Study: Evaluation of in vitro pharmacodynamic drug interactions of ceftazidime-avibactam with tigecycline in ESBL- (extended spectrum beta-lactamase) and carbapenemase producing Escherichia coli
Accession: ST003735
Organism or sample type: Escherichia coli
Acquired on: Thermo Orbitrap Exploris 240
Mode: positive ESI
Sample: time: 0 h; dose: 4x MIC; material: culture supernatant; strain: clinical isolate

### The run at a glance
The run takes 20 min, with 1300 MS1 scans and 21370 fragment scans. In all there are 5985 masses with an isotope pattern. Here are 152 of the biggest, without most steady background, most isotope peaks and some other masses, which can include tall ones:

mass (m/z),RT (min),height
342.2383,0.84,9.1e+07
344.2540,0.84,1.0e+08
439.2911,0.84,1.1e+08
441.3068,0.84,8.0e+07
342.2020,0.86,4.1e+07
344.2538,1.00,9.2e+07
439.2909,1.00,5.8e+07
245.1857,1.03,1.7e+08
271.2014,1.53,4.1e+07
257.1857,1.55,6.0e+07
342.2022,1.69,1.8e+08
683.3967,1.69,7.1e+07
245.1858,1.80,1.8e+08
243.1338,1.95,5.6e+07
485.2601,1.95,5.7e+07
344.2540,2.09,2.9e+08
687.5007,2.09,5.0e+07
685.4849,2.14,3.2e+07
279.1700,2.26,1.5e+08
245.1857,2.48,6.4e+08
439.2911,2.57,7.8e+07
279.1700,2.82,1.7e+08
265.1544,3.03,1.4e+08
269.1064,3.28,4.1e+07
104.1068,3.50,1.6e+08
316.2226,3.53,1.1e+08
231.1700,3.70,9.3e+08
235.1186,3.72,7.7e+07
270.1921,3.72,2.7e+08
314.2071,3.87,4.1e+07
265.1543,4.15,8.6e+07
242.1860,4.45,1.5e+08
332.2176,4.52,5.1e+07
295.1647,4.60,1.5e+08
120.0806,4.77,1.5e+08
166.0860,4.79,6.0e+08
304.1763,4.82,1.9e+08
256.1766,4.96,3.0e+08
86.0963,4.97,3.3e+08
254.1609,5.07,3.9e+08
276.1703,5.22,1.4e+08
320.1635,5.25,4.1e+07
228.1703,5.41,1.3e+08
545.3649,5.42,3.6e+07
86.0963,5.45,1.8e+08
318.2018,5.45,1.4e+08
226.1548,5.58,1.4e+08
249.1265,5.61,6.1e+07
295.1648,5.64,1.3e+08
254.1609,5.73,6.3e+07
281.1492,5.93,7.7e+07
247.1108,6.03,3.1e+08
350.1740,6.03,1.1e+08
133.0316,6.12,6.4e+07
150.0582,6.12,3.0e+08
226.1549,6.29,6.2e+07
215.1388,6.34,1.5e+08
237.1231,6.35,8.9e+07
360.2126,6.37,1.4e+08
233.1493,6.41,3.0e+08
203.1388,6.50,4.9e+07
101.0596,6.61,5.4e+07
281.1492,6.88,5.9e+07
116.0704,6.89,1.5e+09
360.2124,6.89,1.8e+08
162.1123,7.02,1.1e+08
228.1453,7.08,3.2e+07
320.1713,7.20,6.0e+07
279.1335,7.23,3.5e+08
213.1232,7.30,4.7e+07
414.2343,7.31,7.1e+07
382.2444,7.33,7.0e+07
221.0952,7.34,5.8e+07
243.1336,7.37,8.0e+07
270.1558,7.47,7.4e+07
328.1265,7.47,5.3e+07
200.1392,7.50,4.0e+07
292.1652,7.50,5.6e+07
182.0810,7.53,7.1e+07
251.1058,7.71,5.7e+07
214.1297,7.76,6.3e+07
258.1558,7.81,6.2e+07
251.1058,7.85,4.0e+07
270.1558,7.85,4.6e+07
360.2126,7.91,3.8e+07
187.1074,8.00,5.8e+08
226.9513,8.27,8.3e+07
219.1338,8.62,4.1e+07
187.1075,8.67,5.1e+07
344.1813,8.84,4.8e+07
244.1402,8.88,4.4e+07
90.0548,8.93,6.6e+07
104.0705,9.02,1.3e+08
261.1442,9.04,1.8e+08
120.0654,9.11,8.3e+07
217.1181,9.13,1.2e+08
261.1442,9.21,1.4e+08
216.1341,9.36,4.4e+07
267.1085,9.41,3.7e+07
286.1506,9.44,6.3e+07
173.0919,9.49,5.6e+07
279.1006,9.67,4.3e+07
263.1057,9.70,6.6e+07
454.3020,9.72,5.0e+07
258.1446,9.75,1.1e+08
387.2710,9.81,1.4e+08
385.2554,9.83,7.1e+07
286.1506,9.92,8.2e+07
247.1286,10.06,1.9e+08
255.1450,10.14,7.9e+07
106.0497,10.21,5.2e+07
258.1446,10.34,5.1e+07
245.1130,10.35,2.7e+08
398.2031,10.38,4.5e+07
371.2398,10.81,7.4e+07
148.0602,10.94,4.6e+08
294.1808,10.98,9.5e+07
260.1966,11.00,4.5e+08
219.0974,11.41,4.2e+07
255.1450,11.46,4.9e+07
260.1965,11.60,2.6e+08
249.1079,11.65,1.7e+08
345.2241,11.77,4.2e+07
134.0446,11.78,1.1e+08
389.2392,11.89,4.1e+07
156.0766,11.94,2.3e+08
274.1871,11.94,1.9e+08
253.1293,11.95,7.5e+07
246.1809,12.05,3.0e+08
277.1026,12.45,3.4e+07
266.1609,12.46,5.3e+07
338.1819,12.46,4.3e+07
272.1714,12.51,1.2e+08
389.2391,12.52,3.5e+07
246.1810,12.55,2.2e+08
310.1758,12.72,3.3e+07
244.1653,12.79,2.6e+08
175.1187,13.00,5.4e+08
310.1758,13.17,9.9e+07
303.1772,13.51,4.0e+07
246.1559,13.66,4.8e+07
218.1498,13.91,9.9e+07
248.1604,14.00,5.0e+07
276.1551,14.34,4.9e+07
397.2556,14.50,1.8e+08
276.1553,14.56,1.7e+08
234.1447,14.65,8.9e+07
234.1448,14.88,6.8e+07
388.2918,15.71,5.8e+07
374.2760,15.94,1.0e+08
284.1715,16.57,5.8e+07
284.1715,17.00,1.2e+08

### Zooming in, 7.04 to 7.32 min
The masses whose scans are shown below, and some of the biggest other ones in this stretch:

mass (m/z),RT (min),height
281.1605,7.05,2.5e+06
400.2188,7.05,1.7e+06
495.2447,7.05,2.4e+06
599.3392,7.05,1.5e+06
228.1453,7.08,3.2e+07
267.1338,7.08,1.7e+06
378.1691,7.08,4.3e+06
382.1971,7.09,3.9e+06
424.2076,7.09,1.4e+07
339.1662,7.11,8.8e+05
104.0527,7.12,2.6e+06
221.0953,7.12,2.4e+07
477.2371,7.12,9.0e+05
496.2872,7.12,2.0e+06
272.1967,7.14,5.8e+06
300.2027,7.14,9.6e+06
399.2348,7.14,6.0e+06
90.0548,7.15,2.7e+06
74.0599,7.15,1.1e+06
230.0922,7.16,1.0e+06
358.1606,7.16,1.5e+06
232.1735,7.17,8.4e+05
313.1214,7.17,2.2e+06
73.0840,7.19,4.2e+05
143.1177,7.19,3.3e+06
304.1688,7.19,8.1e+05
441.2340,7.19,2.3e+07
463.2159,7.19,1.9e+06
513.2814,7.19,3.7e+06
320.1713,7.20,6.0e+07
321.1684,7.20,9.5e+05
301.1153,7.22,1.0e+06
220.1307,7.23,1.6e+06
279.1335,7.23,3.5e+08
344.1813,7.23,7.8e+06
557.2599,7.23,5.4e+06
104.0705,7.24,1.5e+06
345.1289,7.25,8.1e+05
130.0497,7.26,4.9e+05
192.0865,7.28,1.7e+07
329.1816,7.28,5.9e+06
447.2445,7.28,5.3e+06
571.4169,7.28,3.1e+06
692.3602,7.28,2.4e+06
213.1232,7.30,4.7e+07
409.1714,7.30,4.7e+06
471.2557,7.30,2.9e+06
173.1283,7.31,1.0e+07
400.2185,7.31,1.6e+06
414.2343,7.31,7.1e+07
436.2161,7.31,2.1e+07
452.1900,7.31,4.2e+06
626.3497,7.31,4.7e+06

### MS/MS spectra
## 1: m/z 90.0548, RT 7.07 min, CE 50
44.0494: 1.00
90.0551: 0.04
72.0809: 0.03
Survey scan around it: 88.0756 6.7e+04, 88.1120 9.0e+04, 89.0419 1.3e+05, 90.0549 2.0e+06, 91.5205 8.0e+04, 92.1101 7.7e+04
Neutral losses: CH2O2 to 44.0494. Tentatively Alanine, CC(N)C(=O)O (C3H7NO2, [M+H]+).
Candidates for C3H7NO2 [M+H]+, with the chance of each:
- Alanine, CC(N)C(=O)O 0.51
- Sarcosine, CNCC(=O)O 0.13
- not listed 0.36

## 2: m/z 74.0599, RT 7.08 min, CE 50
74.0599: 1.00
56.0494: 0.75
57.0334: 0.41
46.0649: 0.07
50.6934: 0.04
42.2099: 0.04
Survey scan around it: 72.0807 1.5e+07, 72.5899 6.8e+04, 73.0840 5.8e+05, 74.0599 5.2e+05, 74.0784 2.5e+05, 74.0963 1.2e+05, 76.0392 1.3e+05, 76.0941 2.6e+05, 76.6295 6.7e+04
Neutral losses: NH3 to 57.0334, H2O to 56.0494. C3H8NO+; most likely C3H7NO as [M+H]+. No structure assigned.
Candidates for C3H7NO [M+H]+, with the chance of each:
- Aminoacetone, CC(=O)CN 0.39
- Propanamide, CCC(N)=O 0.09
- 2-aminoprop-2-en-1-ol, C=C(N)CO 0.03
- not listed 0.49

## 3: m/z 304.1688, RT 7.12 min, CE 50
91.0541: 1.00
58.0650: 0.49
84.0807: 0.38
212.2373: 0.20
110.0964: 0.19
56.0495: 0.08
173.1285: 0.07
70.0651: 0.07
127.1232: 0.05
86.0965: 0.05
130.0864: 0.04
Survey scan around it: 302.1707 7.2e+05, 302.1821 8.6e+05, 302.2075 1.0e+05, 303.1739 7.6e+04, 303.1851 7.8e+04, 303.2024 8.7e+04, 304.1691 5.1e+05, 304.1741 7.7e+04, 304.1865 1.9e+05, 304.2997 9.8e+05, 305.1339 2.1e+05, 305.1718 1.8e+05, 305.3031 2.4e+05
Low-mass fragments fit 110.0964 C7H12N+, 91.0541 C7H7+, 84.0807 C5H10N+, 58.0650 C3H8N+, 56.0495 C3H6N+. Possible markers: 91.0541 (benzyl or tropylium), 84.0807 (lysine or pipecolate immonium). Formula candidates: C21H22NO+, score 0.32. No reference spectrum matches. The spectrum may be mixed.

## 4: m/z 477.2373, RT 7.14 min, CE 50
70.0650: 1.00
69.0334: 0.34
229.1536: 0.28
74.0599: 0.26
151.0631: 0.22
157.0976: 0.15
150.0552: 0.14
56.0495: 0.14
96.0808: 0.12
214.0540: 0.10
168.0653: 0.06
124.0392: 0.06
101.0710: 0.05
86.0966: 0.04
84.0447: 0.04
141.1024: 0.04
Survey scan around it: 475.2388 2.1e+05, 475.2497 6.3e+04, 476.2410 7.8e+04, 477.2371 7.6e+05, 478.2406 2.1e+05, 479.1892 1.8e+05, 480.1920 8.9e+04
Ion formula C20H37N4O7S+; adduct and structure open. Class: Polypeptides. A better scan would help confirm this.

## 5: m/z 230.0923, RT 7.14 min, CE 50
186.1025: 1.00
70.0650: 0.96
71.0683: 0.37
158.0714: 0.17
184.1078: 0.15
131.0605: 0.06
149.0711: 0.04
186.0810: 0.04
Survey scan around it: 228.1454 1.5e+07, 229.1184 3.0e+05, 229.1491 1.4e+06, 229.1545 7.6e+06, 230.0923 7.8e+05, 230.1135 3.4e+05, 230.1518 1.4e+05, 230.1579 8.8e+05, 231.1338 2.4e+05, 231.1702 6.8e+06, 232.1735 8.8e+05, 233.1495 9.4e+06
Neutral losses: CO2 to 186.1025. Fragments: 186.1025 C11H12N3+, 158.0714 C9H8N3+, 131.0605 C8H7N2+, 70.0650 C4H8N+. Ion formula probably C12H12N3O2+. The spectrum may be mixed.

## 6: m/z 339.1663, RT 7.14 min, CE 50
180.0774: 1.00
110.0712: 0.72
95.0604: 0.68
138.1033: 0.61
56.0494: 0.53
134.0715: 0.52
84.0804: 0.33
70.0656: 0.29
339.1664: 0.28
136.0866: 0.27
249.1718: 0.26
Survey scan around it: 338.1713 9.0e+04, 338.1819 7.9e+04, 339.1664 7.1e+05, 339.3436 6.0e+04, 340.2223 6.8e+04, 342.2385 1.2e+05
Neutral losses: C8H13NO5 to 136.0866. Ion formula probably C15H23N4O5+.

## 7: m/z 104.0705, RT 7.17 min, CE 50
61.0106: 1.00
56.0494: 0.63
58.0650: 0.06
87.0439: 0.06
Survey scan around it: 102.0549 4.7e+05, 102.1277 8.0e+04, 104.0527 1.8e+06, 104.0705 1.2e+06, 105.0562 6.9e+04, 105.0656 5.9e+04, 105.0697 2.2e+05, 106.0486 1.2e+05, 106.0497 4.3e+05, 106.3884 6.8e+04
C4H10NO2+; most likely C4H9NO2 as [M+H]+. No structure assigned. Some main peaks are unassigned, so the spectrum may be mixed. The spectrum may be mixed.

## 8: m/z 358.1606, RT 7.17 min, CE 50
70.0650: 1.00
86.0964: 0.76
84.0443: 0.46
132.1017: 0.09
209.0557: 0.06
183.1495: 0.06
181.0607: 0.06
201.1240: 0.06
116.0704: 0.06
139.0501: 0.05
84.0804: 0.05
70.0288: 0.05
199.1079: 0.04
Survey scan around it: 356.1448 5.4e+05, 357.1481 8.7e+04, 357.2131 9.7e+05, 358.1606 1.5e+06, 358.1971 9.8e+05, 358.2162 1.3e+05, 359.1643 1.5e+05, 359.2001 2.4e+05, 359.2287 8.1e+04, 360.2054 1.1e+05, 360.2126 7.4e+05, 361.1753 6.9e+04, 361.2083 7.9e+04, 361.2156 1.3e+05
Assigned product ions: 86.0964 C5H12N+, 84.0443 C4H6NO+, 70.0650 C4H8N+. C15H24N3O7+; most likely C15H23N3O7 as [M+H]+. No structure assigned.

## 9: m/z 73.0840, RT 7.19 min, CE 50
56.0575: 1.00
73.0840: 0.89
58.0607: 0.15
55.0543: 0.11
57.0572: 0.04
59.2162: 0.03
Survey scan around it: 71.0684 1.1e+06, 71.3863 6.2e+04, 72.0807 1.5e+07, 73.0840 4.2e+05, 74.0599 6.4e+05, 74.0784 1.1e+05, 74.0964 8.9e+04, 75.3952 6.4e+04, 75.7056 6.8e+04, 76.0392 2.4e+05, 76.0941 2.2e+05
Neutral losses: NH3 to 56.0575. Ion formula C4H10N+; adduct and structure open. The selected precursor is its M+1 isotope peak.

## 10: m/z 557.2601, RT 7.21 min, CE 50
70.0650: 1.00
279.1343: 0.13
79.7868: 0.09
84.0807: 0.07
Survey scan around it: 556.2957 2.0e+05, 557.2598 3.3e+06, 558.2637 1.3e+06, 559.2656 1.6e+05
Ion formula probably C28H37N4O8+.

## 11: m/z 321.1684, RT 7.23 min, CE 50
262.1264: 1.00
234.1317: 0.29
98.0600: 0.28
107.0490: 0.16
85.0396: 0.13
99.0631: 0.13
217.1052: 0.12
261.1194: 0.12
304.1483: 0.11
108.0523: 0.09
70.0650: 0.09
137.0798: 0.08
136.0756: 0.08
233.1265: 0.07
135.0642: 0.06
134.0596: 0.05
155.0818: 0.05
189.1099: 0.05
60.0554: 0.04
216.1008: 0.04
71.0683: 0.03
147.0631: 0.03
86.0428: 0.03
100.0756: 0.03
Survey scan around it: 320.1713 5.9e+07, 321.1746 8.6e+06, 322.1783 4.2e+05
Likely magnesium adduct ion: MgC12H29N2O4S+. The spectrum may be mixed.

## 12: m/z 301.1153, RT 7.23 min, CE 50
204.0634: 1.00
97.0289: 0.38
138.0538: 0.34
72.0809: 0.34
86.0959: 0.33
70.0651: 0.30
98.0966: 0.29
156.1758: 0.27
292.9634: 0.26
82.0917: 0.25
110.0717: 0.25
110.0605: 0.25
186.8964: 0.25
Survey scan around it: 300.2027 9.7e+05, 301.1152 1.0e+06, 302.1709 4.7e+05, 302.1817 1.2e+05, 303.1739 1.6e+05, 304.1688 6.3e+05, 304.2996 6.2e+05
Ion formula probably C14H18N2NaO4+. A better scan would help confirm this.
Candidates for C14H18N2O4 [M+Na]+, with the chance of each:
- prolyltyrosine, O=C(O)C(Cc1ccc(O)cc1)NC(=O)C1CCCN1 0.13
- not listed 0.87

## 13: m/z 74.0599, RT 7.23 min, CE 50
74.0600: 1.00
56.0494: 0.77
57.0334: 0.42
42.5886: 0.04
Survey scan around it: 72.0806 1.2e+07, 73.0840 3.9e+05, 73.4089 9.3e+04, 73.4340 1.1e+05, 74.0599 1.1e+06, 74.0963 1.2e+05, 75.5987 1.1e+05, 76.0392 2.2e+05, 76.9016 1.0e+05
Neutral losses: NH3 to 57.0334, H2O to 56.0494. C3H8NO+; most likely C3H7NO as [M+H]+. No structure assigned.
Candidates for C3H7NO [M+H]+, with the chance of each:
- Aminoacetone, CC(=O)CN 0.39
- Propanamide, CCC(N)=O 0.09
- 2-aminoprop-2-en-1-ol, C=C(N)CO 0.03
- not listed 0.49

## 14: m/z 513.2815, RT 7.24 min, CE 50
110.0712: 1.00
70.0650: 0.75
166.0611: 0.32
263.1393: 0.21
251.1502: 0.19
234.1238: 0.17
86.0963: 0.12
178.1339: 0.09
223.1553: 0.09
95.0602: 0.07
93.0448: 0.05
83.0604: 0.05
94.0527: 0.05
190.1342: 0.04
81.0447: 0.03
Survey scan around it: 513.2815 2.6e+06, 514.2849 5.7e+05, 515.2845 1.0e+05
Assigned product ions: 263.1393 C14H19N2O3+, 166.0611 C7H8N3O2+, 110.0712 C5H8N3+, 70.0650 C4H8N+. Tentatively Angiotensin I/II (5-8), CCC(C)C(N)C(=O)NC(Cc1cnc[nH]1)C(=O)N1CCCC1C(=O)NC(Cc1ccccc1)C(=O)O or a related isomer (C26H36N6O5, [M+H]+). Class: Polypeptides.

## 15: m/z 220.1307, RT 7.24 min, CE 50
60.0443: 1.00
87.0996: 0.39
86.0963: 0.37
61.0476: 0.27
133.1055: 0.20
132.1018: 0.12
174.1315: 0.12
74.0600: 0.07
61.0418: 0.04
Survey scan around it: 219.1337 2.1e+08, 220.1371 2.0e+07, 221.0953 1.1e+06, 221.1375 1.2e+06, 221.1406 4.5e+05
Low-mass fragments fit 132.1018 C6H14NO2+, 86.0963 C5H12N+, 74.0600 C3H8NO+, 60.0443 C2H6NO+. Possible markers: 86.0963 (leucine or isoleucine immonium). Formula: undetermined. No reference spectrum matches. The spectrum may be mixed.

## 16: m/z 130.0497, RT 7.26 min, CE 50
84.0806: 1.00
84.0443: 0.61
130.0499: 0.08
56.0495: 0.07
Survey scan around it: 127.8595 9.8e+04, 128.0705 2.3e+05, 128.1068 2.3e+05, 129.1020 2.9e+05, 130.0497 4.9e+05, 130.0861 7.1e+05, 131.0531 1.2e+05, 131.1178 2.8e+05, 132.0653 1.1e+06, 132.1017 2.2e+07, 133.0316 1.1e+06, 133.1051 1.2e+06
Neutral losses: CH2O2 to 84.0443. Low-mass fragments fit 84.0443 C4H6NO+, 56.0495 C3H6N+. Possible markers: 84.0443 (glutamate or glutamine fragment). Formula: undetermined. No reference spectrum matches. The spectrum may be mixed.

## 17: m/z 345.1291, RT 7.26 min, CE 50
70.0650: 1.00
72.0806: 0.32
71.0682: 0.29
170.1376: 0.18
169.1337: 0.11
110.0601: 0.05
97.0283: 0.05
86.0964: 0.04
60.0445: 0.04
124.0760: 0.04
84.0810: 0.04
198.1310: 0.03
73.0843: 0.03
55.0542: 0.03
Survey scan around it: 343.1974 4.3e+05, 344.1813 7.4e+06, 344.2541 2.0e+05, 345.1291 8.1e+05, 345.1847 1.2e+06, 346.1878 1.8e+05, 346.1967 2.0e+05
Low-mass fragments fit 169.1337 C9H17N2O+, 72.0806 C4H10N+, 70.0650 C4H8N+. Possible markers: 70.0650 (proline immonium). Formula candidates: C14H21N2O8+, score 0.70. If right, neutral C14H20N2O8, [M+H]+. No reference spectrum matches. The spectrum may be mixed.

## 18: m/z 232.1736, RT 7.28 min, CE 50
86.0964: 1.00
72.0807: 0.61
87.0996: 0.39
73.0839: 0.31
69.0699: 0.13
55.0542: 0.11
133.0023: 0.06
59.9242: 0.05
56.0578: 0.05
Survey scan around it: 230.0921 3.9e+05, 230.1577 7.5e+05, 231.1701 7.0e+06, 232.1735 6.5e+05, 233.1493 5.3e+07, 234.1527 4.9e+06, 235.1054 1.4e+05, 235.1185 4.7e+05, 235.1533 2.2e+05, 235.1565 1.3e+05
Tentatively ValylIsoleucine, CCC(C)C(NC(=O)C(N)C(C)C)C(=O)O or a related isomer (C11H22N2O3, [M+H]+). Class: Carboxylic acids and derivatives. The selected precursor is its M+1 isotope peak.

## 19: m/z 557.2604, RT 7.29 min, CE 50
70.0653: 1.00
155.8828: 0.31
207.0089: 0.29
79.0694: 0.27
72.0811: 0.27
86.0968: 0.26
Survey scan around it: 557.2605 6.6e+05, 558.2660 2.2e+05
Ion formula probably C28H37N4O8+. A better scan would help confirm this.

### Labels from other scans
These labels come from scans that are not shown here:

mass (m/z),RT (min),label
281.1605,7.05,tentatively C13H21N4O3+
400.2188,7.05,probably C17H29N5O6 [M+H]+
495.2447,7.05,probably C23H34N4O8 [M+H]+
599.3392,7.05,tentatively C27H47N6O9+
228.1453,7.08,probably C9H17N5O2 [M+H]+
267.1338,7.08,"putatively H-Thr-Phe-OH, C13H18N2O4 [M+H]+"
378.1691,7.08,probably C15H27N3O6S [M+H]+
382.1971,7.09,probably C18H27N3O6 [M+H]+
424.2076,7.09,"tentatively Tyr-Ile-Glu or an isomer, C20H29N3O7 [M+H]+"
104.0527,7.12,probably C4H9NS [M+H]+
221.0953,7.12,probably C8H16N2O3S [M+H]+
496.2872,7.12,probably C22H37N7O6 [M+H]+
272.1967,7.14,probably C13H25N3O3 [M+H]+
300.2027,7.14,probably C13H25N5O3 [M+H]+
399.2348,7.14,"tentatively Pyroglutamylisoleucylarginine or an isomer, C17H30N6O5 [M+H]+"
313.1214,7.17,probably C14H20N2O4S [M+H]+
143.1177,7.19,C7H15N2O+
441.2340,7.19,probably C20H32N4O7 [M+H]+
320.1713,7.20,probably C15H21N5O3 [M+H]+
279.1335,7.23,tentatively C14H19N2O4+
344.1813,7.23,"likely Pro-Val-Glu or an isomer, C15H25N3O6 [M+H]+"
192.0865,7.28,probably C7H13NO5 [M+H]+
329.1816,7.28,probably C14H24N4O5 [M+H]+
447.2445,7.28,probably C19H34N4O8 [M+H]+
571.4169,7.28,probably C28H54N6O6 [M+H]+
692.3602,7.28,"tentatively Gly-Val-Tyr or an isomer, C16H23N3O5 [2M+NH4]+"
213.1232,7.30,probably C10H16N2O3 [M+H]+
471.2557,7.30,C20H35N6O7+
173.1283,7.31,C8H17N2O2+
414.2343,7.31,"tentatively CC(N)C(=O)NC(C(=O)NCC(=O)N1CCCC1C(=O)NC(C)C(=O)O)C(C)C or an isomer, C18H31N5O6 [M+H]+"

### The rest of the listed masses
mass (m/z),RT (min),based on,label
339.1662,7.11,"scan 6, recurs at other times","tentatively C15H23N4O5+ (perhaps background, or a peak's tail)"
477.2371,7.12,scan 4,probably C20H37N4O7S+
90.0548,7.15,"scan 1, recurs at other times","tentatively Alanine, C3H7NO2 [M+H]+ (perhaps background, or a peak's tail)"
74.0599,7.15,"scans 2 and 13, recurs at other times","probably C3H7NO [M+H]+ (perhaps background, or a peak's tail)"
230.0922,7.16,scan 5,tentatively C12H12N3O2+ (the spectrum may be mixed)
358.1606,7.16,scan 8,probably C15H23N3O7 [M+H]+
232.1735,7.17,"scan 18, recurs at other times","perhaps an isotope peak of C11H23N2O3+ (perhaps background, or a peak's tail)"
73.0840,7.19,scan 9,perhaps an isotope peak of C4H10N+
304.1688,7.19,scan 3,no label
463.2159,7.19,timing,probably [M+Na]+ of the molecule that gives 441.2340 (C20H32N4O7)
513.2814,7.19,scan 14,"tentatively Angiotensin I/II (5-8) or an isomer, C26H36N6O5 [M+H]+"
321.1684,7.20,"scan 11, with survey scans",probably an isotope peak of 320.1713
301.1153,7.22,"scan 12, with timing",probably [M+Na]+ of the molecule that gives 279.1335 (tentatively C14H18N2O4)
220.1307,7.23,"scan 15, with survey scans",probably an isotope peak of 219.1337
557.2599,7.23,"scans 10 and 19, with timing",probably [2M+H]+ of the molecule that gives 279.1335 (tentatively C14H18N2O4)
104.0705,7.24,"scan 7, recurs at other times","probably C4H9NO2 [M+H]+ (the spectrum may be mixed) (perhaps background, or a peak's tail)"
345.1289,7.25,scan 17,no label
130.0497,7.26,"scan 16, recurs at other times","no label (perhaps background, or a peak's tail)"
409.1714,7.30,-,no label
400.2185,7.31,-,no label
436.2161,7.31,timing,probably [M+Na]+ of the molecule that gives 414.2343 (C18H31N5O6)
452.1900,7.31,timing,probably [M+K]+ of the molecule that gives 414.2343 (C18H31N5O6)
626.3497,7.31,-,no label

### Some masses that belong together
- At 7.19 min, 2 masses probably come from one molecule, C20H32N4O7: 441.2340 [M+H]+ and 463.2159 [M+Na]+.
- At 7.23 min, 3 masses probably come from one molecule, C14H18N2O4: 279.1335 [M+H]+, 301.1153 [M+Na]+ and 557.2599 [2M+H]+.
- At 7.31 min, 3 masses probably come from one molecule, tentatively CC(N)C(=O)NC(C(=O)NCC(=O)N1CCCC1C(=O)NC(C)C(=O)O)C(C)C or an isomer (C18H31N5O6): 414.2343 [M+H]+, 436.2161 [M+Na]+ and 452.1900 [M+K]+.